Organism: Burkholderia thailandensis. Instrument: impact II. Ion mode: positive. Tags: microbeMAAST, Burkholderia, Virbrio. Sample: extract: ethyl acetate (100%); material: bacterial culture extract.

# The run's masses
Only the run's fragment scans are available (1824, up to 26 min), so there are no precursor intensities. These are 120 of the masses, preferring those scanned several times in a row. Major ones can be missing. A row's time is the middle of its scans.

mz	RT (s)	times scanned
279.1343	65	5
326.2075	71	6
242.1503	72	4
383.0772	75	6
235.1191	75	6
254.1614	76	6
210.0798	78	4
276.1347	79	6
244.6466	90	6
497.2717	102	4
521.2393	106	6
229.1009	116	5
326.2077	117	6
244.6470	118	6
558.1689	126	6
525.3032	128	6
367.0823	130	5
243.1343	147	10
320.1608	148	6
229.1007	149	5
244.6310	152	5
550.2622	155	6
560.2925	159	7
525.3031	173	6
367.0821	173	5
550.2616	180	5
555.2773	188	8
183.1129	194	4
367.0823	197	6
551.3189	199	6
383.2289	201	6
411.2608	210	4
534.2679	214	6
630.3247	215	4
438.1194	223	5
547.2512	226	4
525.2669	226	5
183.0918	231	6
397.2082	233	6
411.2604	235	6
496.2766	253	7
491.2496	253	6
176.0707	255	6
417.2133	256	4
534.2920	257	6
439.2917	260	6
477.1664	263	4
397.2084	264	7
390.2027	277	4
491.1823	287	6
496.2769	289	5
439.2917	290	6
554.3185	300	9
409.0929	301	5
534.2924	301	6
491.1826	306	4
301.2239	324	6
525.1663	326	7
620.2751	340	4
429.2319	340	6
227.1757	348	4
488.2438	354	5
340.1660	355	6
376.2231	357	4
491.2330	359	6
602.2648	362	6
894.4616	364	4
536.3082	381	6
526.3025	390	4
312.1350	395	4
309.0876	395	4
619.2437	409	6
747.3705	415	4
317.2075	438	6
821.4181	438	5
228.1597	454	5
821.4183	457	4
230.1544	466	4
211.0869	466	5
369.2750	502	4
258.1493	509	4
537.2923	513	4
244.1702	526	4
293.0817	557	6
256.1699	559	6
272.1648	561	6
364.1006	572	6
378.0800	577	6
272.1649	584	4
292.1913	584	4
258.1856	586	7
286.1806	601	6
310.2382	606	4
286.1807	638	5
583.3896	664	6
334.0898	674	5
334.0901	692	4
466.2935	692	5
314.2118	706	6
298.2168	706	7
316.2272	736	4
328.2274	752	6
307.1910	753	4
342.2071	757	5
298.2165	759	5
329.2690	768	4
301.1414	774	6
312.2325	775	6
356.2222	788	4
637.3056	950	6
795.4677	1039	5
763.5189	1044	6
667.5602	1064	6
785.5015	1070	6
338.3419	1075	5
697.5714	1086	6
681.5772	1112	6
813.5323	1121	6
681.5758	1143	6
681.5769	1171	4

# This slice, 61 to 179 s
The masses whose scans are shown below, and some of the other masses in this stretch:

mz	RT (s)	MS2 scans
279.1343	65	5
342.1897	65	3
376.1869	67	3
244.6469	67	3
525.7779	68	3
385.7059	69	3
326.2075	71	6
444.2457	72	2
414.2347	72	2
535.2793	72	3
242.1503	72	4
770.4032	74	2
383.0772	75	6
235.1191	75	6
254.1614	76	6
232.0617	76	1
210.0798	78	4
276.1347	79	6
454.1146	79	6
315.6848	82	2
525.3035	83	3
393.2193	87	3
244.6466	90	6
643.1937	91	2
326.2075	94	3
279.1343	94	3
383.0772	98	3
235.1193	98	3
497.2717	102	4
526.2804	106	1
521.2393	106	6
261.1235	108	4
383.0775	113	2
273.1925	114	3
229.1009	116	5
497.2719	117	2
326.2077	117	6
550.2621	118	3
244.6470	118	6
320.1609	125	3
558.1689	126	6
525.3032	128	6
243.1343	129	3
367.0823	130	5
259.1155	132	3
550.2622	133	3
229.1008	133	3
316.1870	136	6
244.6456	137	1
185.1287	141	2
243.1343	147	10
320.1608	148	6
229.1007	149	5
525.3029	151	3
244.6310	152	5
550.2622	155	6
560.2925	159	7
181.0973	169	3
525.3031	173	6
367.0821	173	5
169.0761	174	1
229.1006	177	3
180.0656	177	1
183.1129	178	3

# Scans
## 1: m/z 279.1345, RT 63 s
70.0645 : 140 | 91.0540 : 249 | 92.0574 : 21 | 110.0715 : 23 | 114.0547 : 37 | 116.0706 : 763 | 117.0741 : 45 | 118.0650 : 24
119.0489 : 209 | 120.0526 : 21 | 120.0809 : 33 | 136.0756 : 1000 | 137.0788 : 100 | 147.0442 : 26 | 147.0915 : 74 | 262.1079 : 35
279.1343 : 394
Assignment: C14H18N2O4, seen as [M+H]+. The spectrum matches tyrosyl-proline, NC(Cc1ccc(O)cc1)C(=O)N1CCCC1C(=O)O (MSI level 2).
Peak assignments:
  70.0645 C4H8N+ pyrrolinium (proline/pyrrolidine immonium)
  91.0540 C7H7+ benzyl/tropylium
  114.0547 C5H8NO2+ (piece *N1CCCC1C(=O)O)
  116.0706 C5H10NO2+ (piece *N1CCCC1C(=O)O)
  118.0650 C8H8N+
  119.0489 C8H7O+
  136.0756 C8H10NO+ tyrosine immonium
  147.0442 C9H7O2+
  147.0915 C9H11N2+
  262.1079 C14H16NO4+ loss of NH3
  279.1343 C14H19N2O4+ precursor

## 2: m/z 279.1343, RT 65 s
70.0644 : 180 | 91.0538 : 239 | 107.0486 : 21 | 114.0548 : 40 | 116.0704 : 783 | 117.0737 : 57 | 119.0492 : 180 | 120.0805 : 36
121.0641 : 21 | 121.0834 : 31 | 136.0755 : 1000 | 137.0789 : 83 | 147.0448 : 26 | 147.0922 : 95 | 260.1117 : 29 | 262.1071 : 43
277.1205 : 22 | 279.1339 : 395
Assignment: Level 2: tyrosyl-proline | C14H18N2O4 | [M+H]+ | NC(Cc1ccc(O)cc1)C(=O)N1CCCC1C(=O)O.
Peak assignments:
  70.0644 C4H8N+ pyrrolinium (proline/pyrrolidine immonium)
  91.0538 C7H7+ benzyl/tropylium
  114.0548 C5H8NO2+ (piece *N1CCCC1C(=O)O)
  116.0704 C5H10NO2+ (piece *N1CCCC1C(=O)O)
  119.0492 C8H7O+
  121.0641 C8H9O+
  136.0755 C8H10NO+ tyrosine immonium
  147.0448 C9H7O2+
  147.0922 C9H11N2+
  262.1071 C14H16NO4+ loss of NH3
  279.1339 C14H19N2O4+ precursor

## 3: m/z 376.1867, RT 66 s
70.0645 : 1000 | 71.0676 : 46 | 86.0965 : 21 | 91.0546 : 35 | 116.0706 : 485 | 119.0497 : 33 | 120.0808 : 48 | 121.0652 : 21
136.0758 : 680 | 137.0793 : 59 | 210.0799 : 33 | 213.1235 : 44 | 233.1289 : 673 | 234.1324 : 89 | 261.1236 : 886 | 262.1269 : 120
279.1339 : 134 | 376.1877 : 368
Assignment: Ion C19H26N3O5+, likely [M+H]+ of C19H25N3O5; structure open. (p = 1.00).
Chance of each structure for C19H25N3O5 [M+H]+:
  46% Pro-Tyr-Pro, O=C(NC(Cc1ccc(O)cc1)C(=O)N1CCCC1C(=O)O)C1CCCN1
  6% Tyr-Pro-Pro, NC(Cc1ccc(O)cc1)C(=O)N1CCCC1C(=O)N1CCCC1C(=O)O
  48% none of these
Peak assignments:
  70.0645 C4H8N+
  116.0706 C5H10NO2+
  120.0808 C8H10N+
  136.0758 C8H10NO+
  213.1235 C10H17N2O3+
  233.1289 C13H17N2O2+
  261.1236 C14H17N2O3+
  279.1339 C14H19N2O4+ loss of C5H7NO
  376.1877 C19H26N3O5+ precursor

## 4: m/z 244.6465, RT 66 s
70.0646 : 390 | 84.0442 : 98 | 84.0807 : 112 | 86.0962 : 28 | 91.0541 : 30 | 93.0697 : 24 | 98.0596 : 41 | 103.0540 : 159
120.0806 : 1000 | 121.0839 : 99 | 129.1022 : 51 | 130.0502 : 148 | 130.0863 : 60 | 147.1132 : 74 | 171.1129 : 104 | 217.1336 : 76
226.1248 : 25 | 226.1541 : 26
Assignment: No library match. No confident formula.

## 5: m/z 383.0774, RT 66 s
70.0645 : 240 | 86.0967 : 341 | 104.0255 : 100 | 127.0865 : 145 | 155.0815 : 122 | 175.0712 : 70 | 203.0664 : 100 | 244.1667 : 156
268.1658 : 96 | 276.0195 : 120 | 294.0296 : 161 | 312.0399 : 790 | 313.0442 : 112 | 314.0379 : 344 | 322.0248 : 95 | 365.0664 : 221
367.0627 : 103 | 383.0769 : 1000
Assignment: Ion C14H21Cl2N2O6+, likely [M+H]+ of C14H20Cl2N2O6; structure open. (p = 0.95).
Chance of each structure for C14H20Cl2N2O6 [M+H]+:
  53% Bactobolin, CC(N)C(=O)NC1C2C(=C(O)CC(O)C2O)C(=O)OC1(C)C(Cl)Cl
  47% none of these
Peak assignments:
  70.0645 C4H8N+
  86.0967 C5H12N+
  104.0255 C4H7ClN+
  127.0865 C6H11N2O+
  155.0815 C7H11N2O2+
  175.0712 C6H11N2O4+
  203.0664 C7H11N2O5+
  276.0195 C11H12Cl2NO3+
  294.0296 C11H14Cl2NO4+ loss of C3H7NO2
  312.0399 C11H16Cl2NO5+ loss of C3H5NO
  322.0248 C12H14Cl2NO5+ loss of C2H7NO
  365.0664 C14H19Cl2N2O5+ loss of H2O
  383.0769 C14H21Cl2N2O6+ precursor

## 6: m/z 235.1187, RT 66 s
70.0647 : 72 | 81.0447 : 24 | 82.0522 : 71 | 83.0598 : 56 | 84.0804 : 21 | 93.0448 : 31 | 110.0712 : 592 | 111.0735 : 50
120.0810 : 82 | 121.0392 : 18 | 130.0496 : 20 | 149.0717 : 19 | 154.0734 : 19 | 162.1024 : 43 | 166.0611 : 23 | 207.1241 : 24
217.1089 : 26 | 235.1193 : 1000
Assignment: [M+H]+ of Cyclo(his-pro) (C11H14N4O2); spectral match. n1c[nH]c(CC2NC(=O)C3CCCN3C2=O)c1.
Peak assignments:
  70.0647 C4H8N+
  81.0447 C4H5N2+
  83.0598 C4H7N2+
  93.0448 C5H5N2+
  110.0712 C5H8N3+
  121.0392 C6H5N2O+
  149.0717 C8H9N2O+ loss of C3H6N2O
  162.1024 C9H12N3+ loss of C2H3NO2
  166.0611 C7H8N3O2+ loss of C4H7N
  207.1241 C10H15N4O+ loss of CO
  217.1089 C11H13N4O+ loss of H2O
  235.1193 C11H15N4O2+ precursor

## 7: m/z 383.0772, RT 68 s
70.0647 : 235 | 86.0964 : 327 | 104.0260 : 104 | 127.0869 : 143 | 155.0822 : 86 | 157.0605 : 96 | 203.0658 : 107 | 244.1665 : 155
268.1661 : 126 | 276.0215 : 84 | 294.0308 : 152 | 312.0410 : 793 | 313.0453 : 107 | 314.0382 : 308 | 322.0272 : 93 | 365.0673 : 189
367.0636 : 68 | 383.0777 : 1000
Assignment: Ion C14H21Cl2N2O6+, likely [M+H]+ of C14H20Cl2N2O6; structure open. (p = 0.95).
Chance of each structure for C14H20Cl2N2O6 [M+H]+:
  53% Bactobolin, CC(N)C(=O)NC1C2C(=C(O)CC(O)C2O)C(=O)OC1(C)C(Cl)Cl
  47% none of these
Peak assignments:
  70.0647 C4H8N+
  86.0964 C5H12N+
  104.0260 C4H7ClN+
  127.0869 C6H11N2O+
  155.0822 C7H11N2O2+
  157.0605 C6H9N2O3+
  203.0658 C7H11N2O5+
  312.0410 C11H16Cl2NO5+ loss of C3H5NO
  365.0673 C14H19Cl2N2O5+ loss of H2O
  383.0777 C14H21Cl2N2O6+ precursor

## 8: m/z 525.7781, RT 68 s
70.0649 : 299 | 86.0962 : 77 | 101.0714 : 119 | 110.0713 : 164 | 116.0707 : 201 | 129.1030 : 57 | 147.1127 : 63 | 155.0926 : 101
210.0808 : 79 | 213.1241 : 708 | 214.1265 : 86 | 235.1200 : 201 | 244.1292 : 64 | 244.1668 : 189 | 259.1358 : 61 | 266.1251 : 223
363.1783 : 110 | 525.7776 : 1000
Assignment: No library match. No confident formula. By mass alone: 155.0926 C6H11N4O+, 147.1127 C6H15N2O2+, 116.0707 C5H10NO2+, 110.0713 C5H8N3+, 101.0714 C4H9N2O+, 86.0962 C5H12N+, 70.0649 C4H8N+. Possible markers: 110.0713 (histidine immonium), 70.0649 (proline immonium).

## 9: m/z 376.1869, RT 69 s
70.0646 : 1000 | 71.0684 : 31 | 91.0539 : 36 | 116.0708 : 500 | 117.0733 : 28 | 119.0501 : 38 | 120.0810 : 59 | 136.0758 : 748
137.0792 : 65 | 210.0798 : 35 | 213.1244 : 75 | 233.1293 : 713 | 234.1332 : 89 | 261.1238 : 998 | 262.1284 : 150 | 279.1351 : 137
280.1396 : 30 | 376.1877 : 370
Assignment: Ion C19H26N3O5+, likely [M+H]+ of C19H25N3O5; structure open. (p = 1.00).
Chance of each structure for C19H25N3O5 [M+H]+:
  46% Pro-Tyr-Pro, O=C(NC(Cc1ccc(O)cc1)C(=O)N1CCCC1C(=O)O)C1CCCN1
  6% Tyr-Pro-Pro, NC(Cc1ccc(O)cc1)C(=O)N1CCCC1C(=O)N1CCCC1C(=O)O
  48% none of these
Peak assignments:
  70.0646 C4H8N+
  116.0708 C5H10NO2+
  120.0810 C8H10N+
  136.0758 C8H10NO+
  233.1293 C13H17N2O2+
  261.1238 C14H17N2O3+
  376.1877 C19H26N3O5+ precursor

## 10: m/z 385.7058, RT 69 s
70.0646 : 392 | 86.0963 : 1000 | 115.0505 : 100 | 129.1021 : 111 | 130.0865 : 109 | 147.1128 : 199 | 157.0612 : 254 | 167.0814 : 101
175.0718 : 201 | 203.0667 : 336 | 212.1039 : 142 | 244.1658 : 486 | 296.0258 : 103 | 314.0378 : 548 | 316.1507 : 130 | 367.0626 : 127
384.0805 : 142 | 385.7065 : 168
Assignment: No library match. No confident formula. By mass alone: 167.0814 C8H11N2O2+, 157.0612 C6H9N2O3+, 147.1128 C6H15N2O2+, 130.0865 C6H12NO2+, 129.1021 C6H13N2O+, 115.0505 C4H7N2O2+, 86.0963 C5H12N+, 70.0646 C4H8N+. Possible markers: 86.0963 (leucine or isoleucine immonium), 70.0646 (proline immonium).

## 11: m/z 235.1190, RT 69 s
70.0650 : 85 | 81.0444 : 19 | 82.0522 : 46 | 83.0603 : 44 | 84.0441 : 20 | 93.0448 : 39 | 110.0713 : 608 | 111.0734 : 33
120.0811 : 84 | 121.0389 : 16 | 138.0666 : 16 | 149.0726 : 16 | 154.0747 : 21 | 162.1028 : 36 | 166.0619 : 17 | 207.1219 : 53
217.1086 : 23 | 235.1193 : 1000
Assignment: Level 2: Cyclo(his-pro) | C11H14N4O2 | [M+H]+ | O=C1NC(Cc2cnc[nH]2)C(=O)N2CCCC12.
Peak assignments:
  70.0650 C4H8N+
  81.0444 C4H5N2+
  83.0603 C4H7N2+
  93.0448 C5H5N2+
  110.0713 C5H8N3+
  121.0389 C6H5N2O+
  138.0666 C6H8N3O+ loss of C5H7NO
  162.1028 C9H12N3+ loss of C2H3NO2
  166.0619 C7H8N3O2+ loss of C4H7N
  217.1086 C11H13N4O+ loss of H2O
  235.1193 C11H15N4O2+ precursor

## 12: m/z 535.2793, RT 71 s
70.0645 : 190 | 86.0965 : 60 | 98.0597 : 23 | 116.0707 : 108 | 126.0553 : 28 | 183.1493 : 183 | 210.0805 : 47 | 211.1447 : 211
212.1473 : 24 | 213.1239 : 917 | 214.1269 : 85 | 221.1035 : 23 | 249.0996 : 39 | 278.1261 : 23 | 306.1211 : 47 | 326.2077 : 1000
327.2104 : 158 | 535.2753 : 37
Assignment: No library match. No confident formula. By mass alone: 116.0707 C5H10NO2+, 86.0965 C5H12N+, 70.0645 C4H8N+. Possible markers: 70.0645 (proline immonium).

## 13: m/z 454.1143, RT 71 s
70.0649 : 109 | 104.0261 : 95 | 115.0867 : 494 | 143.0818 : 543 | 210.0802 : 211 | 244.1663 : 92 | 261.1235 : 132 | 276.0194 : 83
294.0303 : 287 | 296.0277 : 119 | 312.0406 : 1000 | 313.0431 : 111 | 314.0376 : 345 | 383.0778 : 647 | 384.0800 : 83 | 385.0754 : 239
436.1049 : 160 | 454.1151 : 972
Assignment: Ion C17H26Cl2N3O7+, likely [M+H]+ of C17H25Cl2N3O7; structure open. (p = 0.97).
Chance of each structure for C17H25Cl2N3O7 [M+H]+:
  9% CC(N)C(=O)NC(C)C(=O)NC1C2C(=C(O)OC1(C)C(Cl)Cl)C(=O)CC(O)C2O (in silico)
  8% CC(N)C(=O)CC(NC1C2C(C(=O)CC(O)C2O)C(=O)OC1(C)C(Cl)Cl)C(N)=O
  83% none of these
Peak assignments:
  70.0649 C4H8N+
  104.0261 C4H7ClN+
  115.0867 C5H11N2O+
  143.0818 C6H11N2O2+
  244.1663 C11H22N3O3+
  261.1235 C14H17N2O3+
  276.0194 C11H12Cl2NO3+
  294.0303 C11H14Cl2NO4+
  296.0277 C8H11ClN3O7+
  312.0406 C11H16Cl2NO5+
  383.0778 C14H21Cl2N2O6+ loss of C3H5NO
  436.1049 C17H24Cl2N3O6+ loss of H2O
  454.1151 C17H26Cl2N3O7+ precursor

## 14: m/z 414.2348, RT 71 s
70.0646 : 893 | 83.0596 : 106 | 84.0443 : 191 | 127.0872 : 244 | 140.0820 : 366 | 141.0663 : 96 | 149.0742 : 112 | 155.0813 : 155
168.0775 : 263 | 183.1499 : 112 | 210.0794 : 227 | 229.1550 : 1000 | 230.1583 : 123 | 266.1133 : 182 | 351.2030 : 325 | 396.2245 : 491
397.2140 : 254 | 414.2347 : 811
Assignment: Ion C18H32N5O6+, likely [M+H]+ of C18H31N5O6; structure open. (p = 1.00).
Peak assignments:
  70.0646 C4H8N+
  83.0596 C4H7N2+
  84.0443 C4H6NO+
  127.0872 C6H11N2O+
  140.0820 C6H10N3O+
  141.0663 C6H9N2O2+
  155.0813 C7H11N2O2+
  168.0775 C7H10N3O2+
  183.1499 C10H19N2O+
  210.0794 C13H10N2O+•
  229.1550 C11H21N2O3+
  266.1133 C12H16N3O4+
  351.2030 C17H27N4O4+ loss of CH5NO2
  396.2245 C18H30N5O5+ loss of H2O
  414.2347 C18H32N5O6+ precursor

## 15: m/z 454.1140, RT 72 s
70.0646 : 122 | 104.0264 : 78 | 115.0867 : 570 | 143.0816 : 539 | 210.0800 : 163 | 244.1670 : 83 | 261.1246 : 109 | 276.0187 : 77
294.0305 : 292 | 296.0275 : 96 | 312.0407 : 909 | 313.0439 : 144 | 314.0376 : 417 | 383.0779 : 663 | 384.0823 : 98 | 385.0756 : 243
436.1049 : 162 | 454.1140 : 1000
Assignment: Ion C17H26Cl2N3O7+, likely [M+H]+ of C17H25Cl2N3O7; structure open. (p = 0.97).
Chance of each structure for C17H25Cl2N3O7 [M+H]+:
  9% CC(N)C(=O)NC(C)C(=O)NC1C2C(=C(O)OC1(C)C(Cl)Cl)C(=O)CC(O)C2O (in silico)
  8% CC(N)C(=O)CC(NC1C2C(C(=O)CC(O)C2O)C(=O)OC1(C)C(Cl)Cl)C(N)=O
  83% none of these
Peak assignments:
  70.0646 C4H8N+
  104.0264 C4H7ClN+
  115.0867 C5H11N2O+
  143.0816 C6H11N2O2+
  210.0800 C10H13ClN3+
  261.1246 C13H22ClO3+
  276.0187 C11H12Cl2NO3+
  294.0305 C11H14Cl2NO4+
  296.0275 C8H11ClN3O7+
  312.0407 C11H16Cl2NO5+
  383.0779 C14H21Cl2N2O6+ loss of C3H5NO
  436.1049 C17H24Cl2N3O6+ loss of H2O
  454.1140 C17H26Cl2N3O7+ precursor

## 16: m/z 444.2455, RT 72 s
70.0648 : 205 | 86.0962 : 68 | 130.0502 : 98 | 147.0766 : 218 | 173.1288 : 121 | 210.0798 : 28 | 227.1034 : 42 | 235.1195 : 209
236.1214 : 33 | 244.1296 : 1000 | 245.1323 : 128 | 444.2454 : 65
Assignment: Ion C19H34N5O7+, likely [M+H]+ of C19H33N5O7; structure open. (p = 0.96).
Chance of each structure for C19H33N5O7 [M+H]+:
  13% CCC(C)C(NC(=O)C(N)CO)C(=O)N1CCCC1C(=O)NC(CCC(N)=O)C(=O)O (in silico)
  6% CC(C)CC(NC(=O)C(N)CO)C(=O)N1CCCC1C(=O)NC(CCC(N)=O)C(=O)O (in silico)
  81% none of these
Peak assignments:
  70.0648 C4H8N+
  86.0962 C5H12N+
  130.0502 C5H8NO3+
  147.0766 C5H11N2O3+
  173.1288 C8H17N2O2+
  227.1034 C10H15N2O4+
  235.1195 C11H15N4O2+
  244.1296 C10H18N3O4+
  444.2454 C19H34N5O7+ precursor

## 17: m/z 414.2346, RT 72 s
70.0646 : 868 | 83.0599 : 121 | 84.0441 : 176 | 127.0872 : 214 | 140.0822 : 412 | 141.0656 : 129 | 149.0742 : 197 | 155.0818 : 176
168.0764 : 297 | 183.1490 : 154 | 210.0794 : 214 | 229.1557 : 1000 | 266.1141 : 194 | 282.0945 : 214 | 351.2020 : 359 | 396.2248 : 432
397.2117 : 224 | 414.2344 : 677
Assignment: Ion C18H32N5O6+, likely [M+H]+ of C18H31N5O6; structure open. (p = 1.00). Class: Polypeptides.
Peak assignments:
  70.0646 C4H8N+
  83.0599 C4H7N2+
  84.0441 C4H6NO+
  127.0872 C6H11N2O+
  140.0822 C6H10N3O+
  141.0656 C6H9N2O2+
  155.0818 C7H11N2O2+
  168.0764 C7H10N3O2+
  183.1490 C10H19N2O+
  210.0794 C13H10N2O+•
  266.1141 C12H16N3O4+
  351.2020 C17H27N4O4+ loss of CH5NO2
  396.2248 C18H30N5O5+ loss of H2O
  414.2344 C18H32N5O6+ precursor

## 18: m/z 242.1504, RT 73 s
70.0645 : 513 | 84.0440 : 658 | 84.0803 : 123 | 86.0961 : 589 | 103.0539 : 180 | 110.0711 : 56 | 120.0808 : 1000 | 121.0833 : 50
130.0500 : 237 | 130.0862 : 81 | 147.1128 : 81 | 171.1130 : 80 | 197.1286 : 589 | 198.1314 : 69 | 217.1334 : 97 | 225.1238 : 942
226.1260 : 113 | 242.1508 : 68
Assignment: [M+H]+ of C11H19N3O3; a weak lead is CC(C)CC1NC(=O)C(CCC(N)=O)NC1=O or something close to it. (p = 0.56).
Peak assignments:
  70.0645 C4H8N+
  84.0440 C4H6NO+
  84.0803 C5H10N+
  86.0961 C5H12N+
  103.0539 C8H7+
  110.0711 C5H8N3+
  120.0808 C8H10N+
  130.0500 C5H8NO3+
  130.0862 C6H12NO2+
  147.1128 C6H15N2O2+ loss of C5H5NO
  171.1130 C8H15N2O2+ loss of C3H5NO
  197.1286 C10H17N2O2+ loss of CH3NO
  225.1238 C11H17N2O3+ loss of NH3
  242.1508 C11H20N3O3+ precursor

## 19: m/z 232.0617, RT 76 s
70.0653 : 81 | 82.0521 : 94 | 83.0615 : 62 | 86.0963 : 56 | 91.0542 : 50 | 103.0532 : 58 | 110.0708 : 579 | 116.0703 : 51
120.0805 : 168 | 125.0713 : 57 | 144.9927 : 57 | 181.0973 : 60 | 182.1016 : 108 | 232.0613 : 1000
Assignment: Likely 3[N-Morpholino]propane sulfonic acid, O=S(=O)(O)CCCN1CCOCC1 (C7H15NO4S, [M+Na]+). (p = 0.83).
Chance of each structure for C7H15NO4S [M+Na]+:
  83% 3[N-Morpholino]propane sulfonic acid, O=S(=O)(O)CCCN1CCOCC1
  17% none of these
Peak assignments:
  70.0653 C4H8N+
  86.0963 C5H12N+
  91.0542 C7H7+
  116.0703 C5H10NO2+
  144.9927 C3H6NaO3S+ loss of C4H9NO
  232.0613 C7H15NNaO4S+ precursor

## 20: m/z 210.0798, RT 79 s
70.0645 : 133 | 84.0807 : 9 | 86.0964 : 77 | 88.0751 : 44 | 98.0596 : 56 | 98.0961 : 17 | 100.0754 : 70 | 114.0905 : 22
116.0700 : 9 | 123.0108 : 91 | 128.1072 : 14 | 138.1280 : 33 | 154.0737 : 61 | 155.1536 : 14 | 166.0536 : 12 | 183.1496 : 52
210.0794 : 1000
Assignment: Comes out with scan 19, and the two masses fit one molecule, C7H15NO4S, as [M+Na]+ there and [M+H]+ here. C7H15NO4S, seen as [M+H]+; assigned to 3[N-Morpholino]propane sulfonic acid, O=S(=O)(O)CCCN1CCOCC1. (p = 0.93). Class: Oxazinanes.
Chance of each structure for C7H15NO4S [M+H]+:
  93% 3[N-Morpholino]propane sulfonic acid, O=S(=O)(O)CCCN1CCOCC1
  7% none of these
Peak assignments:
  70.0645 C4H8N+
  84.0807 C5H10N+
  86.0964 C5H12N+
  88.0751 C4H10NO+ (piece *N1CCOCC1)
  98.0596 C5H8NO+
  98.0961 C6H12N+
  100.0754 C5H10NO+ methylene-morpholinium
  114.0905 C6H12NO+ (piece *CCN1CCOCC1)
  116.0700 C5H10NO2+ loss of C2H6O2S
  123.0108 C3H7O3S+ loss of C4H9NO
  128.1072 C7H14NO+ (piece *CCCN1CCOCC1)
  166.0536 C5H12NO3S+ loss of C2H4O
  210.0794 C7H16NO4S+ precursor

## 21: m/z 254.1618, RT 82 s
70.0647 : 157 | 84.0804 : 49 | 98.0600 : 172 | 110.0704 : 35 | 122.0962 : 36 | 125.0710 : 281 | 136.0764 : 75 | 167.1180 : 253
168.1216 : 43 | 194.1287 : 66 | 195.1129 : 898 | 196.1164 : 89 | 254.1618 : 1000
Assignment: [M+H]+ of C11H19N5O2; a weak lead is Verpacamide A, NC(N)=NCCCC1NC(=O)C2CCCN2C1=O or something close to it. (p = 0.68). Class: Carboxylic acids and derivatives.
Peak assignments:
  70.0647 C4H8N+
  84.0804 C5H10N+
  98.0600 C5H8NO+
  122.0962 C8H12N+
  125.0710 C6H9N2O+
  136.0764 C8H10NO+
  167.1180 C9H15N2O+ loss of C2H5N3O
  194.1287 C10H16N3O+ loss of CH4N2O
  195.1129 C10H15N2O2+ loss of CH5N3
  254.1618 C11H20N5O2+ precursor

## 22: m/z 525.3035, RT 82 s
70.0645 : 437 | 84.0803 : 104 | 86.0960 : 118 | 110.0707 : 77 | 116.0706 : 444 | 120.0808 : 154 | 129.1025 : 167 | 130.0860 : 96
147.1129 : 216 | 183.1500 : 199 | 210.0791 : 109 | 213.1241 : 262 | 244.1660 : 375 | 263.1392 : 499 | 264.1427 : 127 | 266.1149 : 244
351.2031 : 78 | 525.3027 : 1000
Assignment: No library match. Candidate ion formulas, none certain: C24H41N6O7+ 0.15. By mass alone: 147.1129 C6H15N2O2+, 130.0860 C6H12NO2+, 129.1025 C6H13N2O+, 120.0808 C8H10N+, 116.0706 C5H10NO2+, 110.0707 C5H8N3+, 86.0960 C5H12N+, 84.0803 C5H10N+, 70.0645 C4H8N+. Possible markers: 120.0808 (phenylalanine immonium), 110.0707 (histidine immonium), 86.0960 (leucine or isoleucine immonium).

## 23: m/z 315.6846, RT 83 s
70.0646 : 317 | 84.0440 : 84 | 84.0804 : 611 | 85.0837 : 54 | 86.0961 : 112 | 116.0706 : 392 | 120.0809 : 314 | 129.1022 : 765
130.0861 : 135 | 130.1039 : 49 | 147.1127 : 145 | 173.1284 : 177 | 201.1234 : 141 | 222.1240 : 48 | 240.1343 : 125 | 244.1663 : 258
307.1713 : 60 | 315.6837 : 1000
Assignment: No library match. No confident formula. By mass alone: 86.0961 C5H12N+, 84.0804 C5H10N+, 84.0440 C4H6NO+, 70.0646 C4H8N+. Possible markers: 84.0804 (lysine or pipecolate immonium), 70.0646 (proline immonium).

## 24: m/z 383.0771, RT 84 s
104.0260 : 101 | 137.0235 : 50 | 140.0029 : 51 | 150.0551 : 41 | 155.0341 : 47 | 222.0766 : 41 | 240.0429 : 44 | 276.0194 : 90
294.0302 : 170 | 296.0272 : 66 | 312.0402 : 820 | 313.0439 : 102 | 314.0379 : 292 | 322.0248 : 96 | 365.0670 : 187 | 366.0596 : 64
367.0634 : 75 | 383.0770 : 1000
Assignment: Likely Bactobolin, CC(N)C(=O)NC1C2C(=C(O)CC(O)C2O)C(=O)OC1(C)C(Cl)Cl (C14H20Cl2N2O6, [M+H]+). (p = 0.71).
Chance of each structure for C14H20Cl2N2O6 [M+H]+:
  71% Bactobolin, CC(N)C(=O)NC1C2C(=C(O)CC(O)C2O)C(=O)OC1(C)C(Cl)Cl
  3% CC(N)C(=O)NC1C2C(=O)C(=O)C(O)C(O)C2COC1(C)C(Cl)Cl
  26% none of these
Peak assignments:
  104.0260 C4H7ClN+
  137.0235 C7H5O3+
  140.0029 C4H8Cl2N+
  150.0551 C8H8NO2+
  155.0341 C7H7O4+
  222.0766 C11H12NO4+
  240.0429 C11H11ClNO3+
  276.0194 C11H12Cl2NO3+
  294.0302 C11H14Cl2NO4+ loss of C3H7NO2
  312.0402 C11H16Cl2NO5+ (piece *NC1C2C(=C(O)CC(O)C2O)C(=O)OC1(C)C(Cl)Cl)
  322.0248 C12H14Cl2NO5+ loss of C2H7NO
  365.0670 C14H19Cl2N2O5+ loss of H2O
  383.0770 C14H21Cl2N2O6+ precursor

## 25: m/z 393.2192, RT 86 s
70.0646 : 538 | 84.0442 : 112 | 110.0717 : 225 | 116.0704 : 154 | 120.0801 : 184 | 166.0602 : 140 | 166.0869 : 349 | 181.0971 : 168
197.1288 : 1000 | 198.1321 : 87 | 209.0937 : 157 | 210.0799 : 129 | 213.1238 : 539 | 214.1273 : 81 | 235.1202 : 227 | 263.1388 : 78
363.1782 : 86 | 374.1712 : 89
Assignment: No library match. No confident formula. By mass alone: 166.0869 C9H12NO2+, 116.0704 C5H10NO2+, 84.0442 C4H6NO+, 70.0646 C4H8N+. Possible markers: 70.0646 (proline immonium).

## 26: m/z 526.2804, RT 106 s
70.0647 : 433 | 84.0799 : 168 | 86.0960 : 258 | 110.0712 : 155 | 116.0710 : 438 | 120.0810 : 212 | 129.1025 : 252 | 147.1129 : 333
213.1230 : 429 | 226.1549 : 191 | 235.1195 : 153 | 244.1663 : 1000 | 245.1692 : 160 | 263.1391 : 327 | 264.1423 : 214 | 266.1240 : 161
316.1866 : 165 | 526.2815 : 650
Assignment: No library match. No confident formula. By mass alone: 147.1129 C6H15N2O2+, 129.1025 C6H13N2O+, 120.0810 C8H10N+, 116.0710 C5H10NO2+, 110.0712 C5H8N3+, 86.0960 C5H12N+, 70.0647 C4H8N+. Possible markers: 120.0810 (phenylalanine immonium), 110.0712 (histidine immonium), 86.0960 (leucine or isoleucine immonium).

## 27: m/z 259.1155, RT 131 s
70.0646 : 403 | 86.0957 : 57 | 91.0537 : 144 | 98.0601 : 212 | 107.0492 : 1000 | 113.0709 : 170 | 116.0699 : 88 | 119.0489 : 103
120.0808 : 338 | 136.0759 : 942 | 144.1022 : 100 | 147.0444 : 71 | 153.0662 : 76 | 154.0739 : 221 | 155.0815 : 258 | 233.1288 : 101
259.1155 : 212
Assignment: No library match. Candidate ion formulas, none certain: C8H15N6O4+ 0.23. By mass alone: 155.0815 C7H11N2O2+, 153.0662 C7H9N2O2+, 136.0759 C8H10NO+, 120.0808 C8H10N+, 113.0709 C5H9N2O+, 107.0492 C7H7O+, 98.0601 C5H8NO+, 91.0537 C7H7+, 70.0646 C4H8N+. Possible markers: 136.0759 (tyrosine immonium), 120.0808 (phenylalanine immonium), 70.0646 (proline immonium).

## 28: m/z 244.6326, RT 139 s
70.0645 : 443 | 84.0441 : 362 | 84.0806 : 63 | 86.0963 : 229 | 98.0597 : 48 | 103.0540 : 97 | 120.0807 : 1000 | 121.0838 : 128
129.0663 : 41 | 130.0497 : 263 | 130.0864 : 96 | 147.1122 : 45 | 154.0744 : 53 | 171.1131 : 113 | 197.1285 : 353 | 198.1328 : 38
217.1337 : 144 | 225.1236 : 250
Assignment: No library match. No confident formula.

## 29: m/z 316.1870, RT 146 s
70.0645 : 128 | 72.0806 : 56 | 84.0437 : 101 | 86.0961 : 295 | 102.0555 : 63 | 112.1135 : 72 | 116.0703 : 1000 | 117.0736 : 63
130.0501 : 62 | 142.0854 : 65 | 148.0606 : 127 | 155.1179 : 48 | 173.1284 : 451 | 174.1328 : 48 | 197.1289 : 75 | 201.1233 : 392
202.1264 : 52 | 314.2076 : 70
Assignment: Ion C14H26N3O5+, likely [M+H]+ of C14H25N3O5; structure open. (p = 0.96).
Chance of each structure for C14H25N3O5 [M+H]+:
  22% Ser-Ile-Pro, CCC(C)C(NC(=O)C(N)CO)C(=O)N1CCCC1C(=O)O
  17% Ser-Leu-Pro, CC(C)CC(NC(=O)C(N)CO)C(=O)N1CCCC1C(=O)O
  61% none of these
Peak assignments:
  70.0645 C4H8N+
  72.0806 C4H10N+
  84.0437 C4H6NO+
  86.0961 C5H12N+
  102.0555 C4H8NO2+
  116.0703 C5H10NO2+
  130.0501 C5H8NO3+
  142.0854 C7H12NO2+
  148.0606 C5H10NO4+
  155.1179 C8H15N2O+
  173.1284 C8H17N2O2+
  197.1289 C10H17N2O2+
  201.1233 C9H17N2O3+

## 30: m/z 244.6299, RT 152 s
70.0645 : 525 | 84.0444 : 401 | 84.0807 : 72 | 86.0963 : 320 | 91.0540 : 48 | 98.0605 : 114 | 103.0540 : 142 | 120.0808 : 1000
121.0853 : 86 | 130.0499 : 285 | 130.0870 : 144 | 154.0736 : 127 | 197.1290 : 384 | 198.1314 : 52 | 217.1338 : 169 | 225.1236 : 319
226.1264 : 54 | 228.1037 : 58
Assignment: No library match. No confident formula.

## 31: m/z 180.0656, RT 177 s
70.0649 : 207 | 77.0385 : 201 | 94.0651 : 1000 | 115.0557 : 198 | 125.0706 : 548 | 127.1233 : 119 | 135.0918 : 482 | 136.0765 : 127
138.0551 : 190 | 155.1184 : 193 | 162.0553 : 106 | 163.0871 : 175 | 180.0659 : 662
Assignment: C9H9NO3, seen as [M+H]+; assigned to 4-Acetamidobenzoic acid, CC(=O)Nc1ccc(C(=O)O)cc1.

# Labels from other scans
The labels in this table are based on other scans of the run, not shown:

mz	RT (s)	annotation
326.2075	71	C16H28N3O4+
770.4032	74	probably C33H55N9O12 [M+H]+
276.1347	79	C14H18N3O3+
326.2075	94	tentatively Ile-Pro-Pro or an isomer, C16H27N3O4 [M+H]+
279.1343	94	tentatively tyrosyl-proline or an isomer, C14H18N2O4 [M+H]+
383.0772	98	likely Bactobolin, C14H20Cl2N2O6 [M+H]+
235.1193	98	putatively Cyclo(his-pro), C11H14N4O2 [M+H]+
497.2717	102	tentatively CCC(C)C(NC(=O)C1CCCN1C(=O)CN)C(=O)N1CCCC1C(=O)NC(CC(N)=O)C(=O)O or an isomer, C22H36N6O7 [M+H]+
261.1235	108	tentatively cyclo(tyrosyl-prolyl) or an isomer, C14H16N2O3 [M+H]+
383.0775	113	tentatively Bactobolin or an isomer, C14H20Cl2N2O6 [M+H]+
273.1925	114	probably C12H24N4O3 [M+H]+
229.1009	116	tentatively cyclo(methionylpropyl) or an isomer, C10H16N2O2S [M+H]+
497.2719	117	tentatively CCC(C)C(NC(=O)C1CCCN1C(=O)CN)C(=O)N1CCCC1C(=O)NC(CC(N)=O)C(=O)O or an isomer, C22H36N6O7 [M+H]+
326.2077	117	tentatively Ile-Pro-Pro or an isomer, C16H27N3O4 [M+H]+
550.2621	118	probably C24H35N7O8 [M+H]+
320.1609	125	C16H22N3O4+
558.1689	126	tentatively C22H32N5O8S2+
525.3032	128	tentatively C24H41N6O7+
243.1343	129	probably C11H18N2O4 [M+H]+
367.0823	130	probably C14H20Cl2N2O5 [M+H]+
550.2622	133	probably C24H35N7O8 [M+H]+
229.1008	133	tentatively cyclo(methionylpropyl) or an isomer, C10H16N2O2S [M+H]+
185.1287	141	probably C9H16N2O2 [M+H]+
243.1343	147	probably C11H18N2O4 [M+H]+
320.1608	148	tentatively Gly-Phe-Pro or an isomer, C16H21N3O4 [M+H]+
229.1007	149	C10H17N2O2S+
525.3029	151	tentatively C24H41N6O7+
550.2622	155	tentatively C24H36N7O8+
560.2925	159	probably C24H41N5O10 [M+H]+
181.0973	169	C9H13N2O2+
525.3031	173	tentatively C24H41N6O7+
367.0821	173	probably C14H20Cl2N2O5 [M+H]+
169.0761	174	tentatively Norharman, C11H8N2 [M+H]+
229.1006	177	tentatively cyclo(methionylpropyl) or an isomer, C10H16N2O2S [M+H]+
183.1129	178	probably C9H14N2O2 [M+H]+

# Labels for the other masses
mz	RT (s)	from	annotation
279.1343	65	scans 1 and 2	putatively tyrosyl-proline, C14H18N2O4 [M+H]+
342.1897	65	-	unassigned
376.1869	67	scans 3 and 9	probably C19H25N3O5 [M+H]+
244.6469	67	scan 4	unassigned
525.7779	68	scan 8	unassigned
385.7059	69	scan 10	unassigned
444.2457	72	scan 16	probably C19H33N5O7 [M+H]+
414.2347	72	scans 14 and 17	probably C18H31N5O6 [M+H]+
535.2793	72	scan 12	unassigned
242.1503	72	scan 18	tentatively CC(C)CC1NC(=O)C(CCC(N)=O)NC1=O or an isomer, C11H19N3O3 [M+H]+
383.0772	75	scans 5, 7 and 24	likely Bactobolin, C14H20Cl2N2O6 [M+H]+
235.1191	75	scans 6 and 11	putatively Cyclo(his-pro), C11H14N4O2 [M+H]+
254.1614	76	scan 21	tentatively Verpacamide A or an isomer, C11H19N5O2 [M+H]+
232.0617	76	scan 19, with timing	probably [M+Na]+ of the molecule that gives 210.0798 (3[N-Morpholino]propane sulfonic acid), usually a lab contaminant
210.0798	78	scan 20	3[N-Morpholino]propane sulfonic acid, C7H15NO4S [M+H]+, usually a lab contaminant
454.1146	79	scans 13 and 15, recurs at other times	probably C17H25Cl2N3O7 [M+H]+ (perhaps background, or a peak's tail)
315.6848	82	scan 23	unassigned
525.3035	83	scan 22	unassigned
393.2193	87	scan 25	unassigned
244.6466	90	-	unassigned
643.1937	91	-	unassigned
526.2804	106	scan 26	unassigned
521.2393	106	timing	probably [2M+H]+ of the molecule that gives 261.1235 (tentatively cyclo(tyrosyl-prolyl) or an isomer)
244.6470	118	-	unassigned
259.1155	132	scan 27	unassigned
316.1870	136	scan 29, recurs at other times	probably C14H25N3O5 [M+H]+ (perhaps background, or a peak's tail)
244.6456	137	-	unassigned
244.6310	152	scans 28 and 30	unassigned
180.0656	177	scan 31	likely 4-Acetamidobenzoic acid, C9H9NO3 [M+H]+

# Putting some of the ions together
- At 78 s, 2 masses probably come from one molecule, 3[N-Morpholino]propane sulfonic acid (C7H15NO4S), usually a lab contaminant: 210.0798 [M+H]+ and 232.0617 [M+Na]+.
- At 108 s, 2 masses probably come from one molecule, tentatively cyclo(tyrosyl-prolyl) or an isomer (C14H16N2O3): 261.1235 [M+H]+ and 521.2393 [2M+H]+.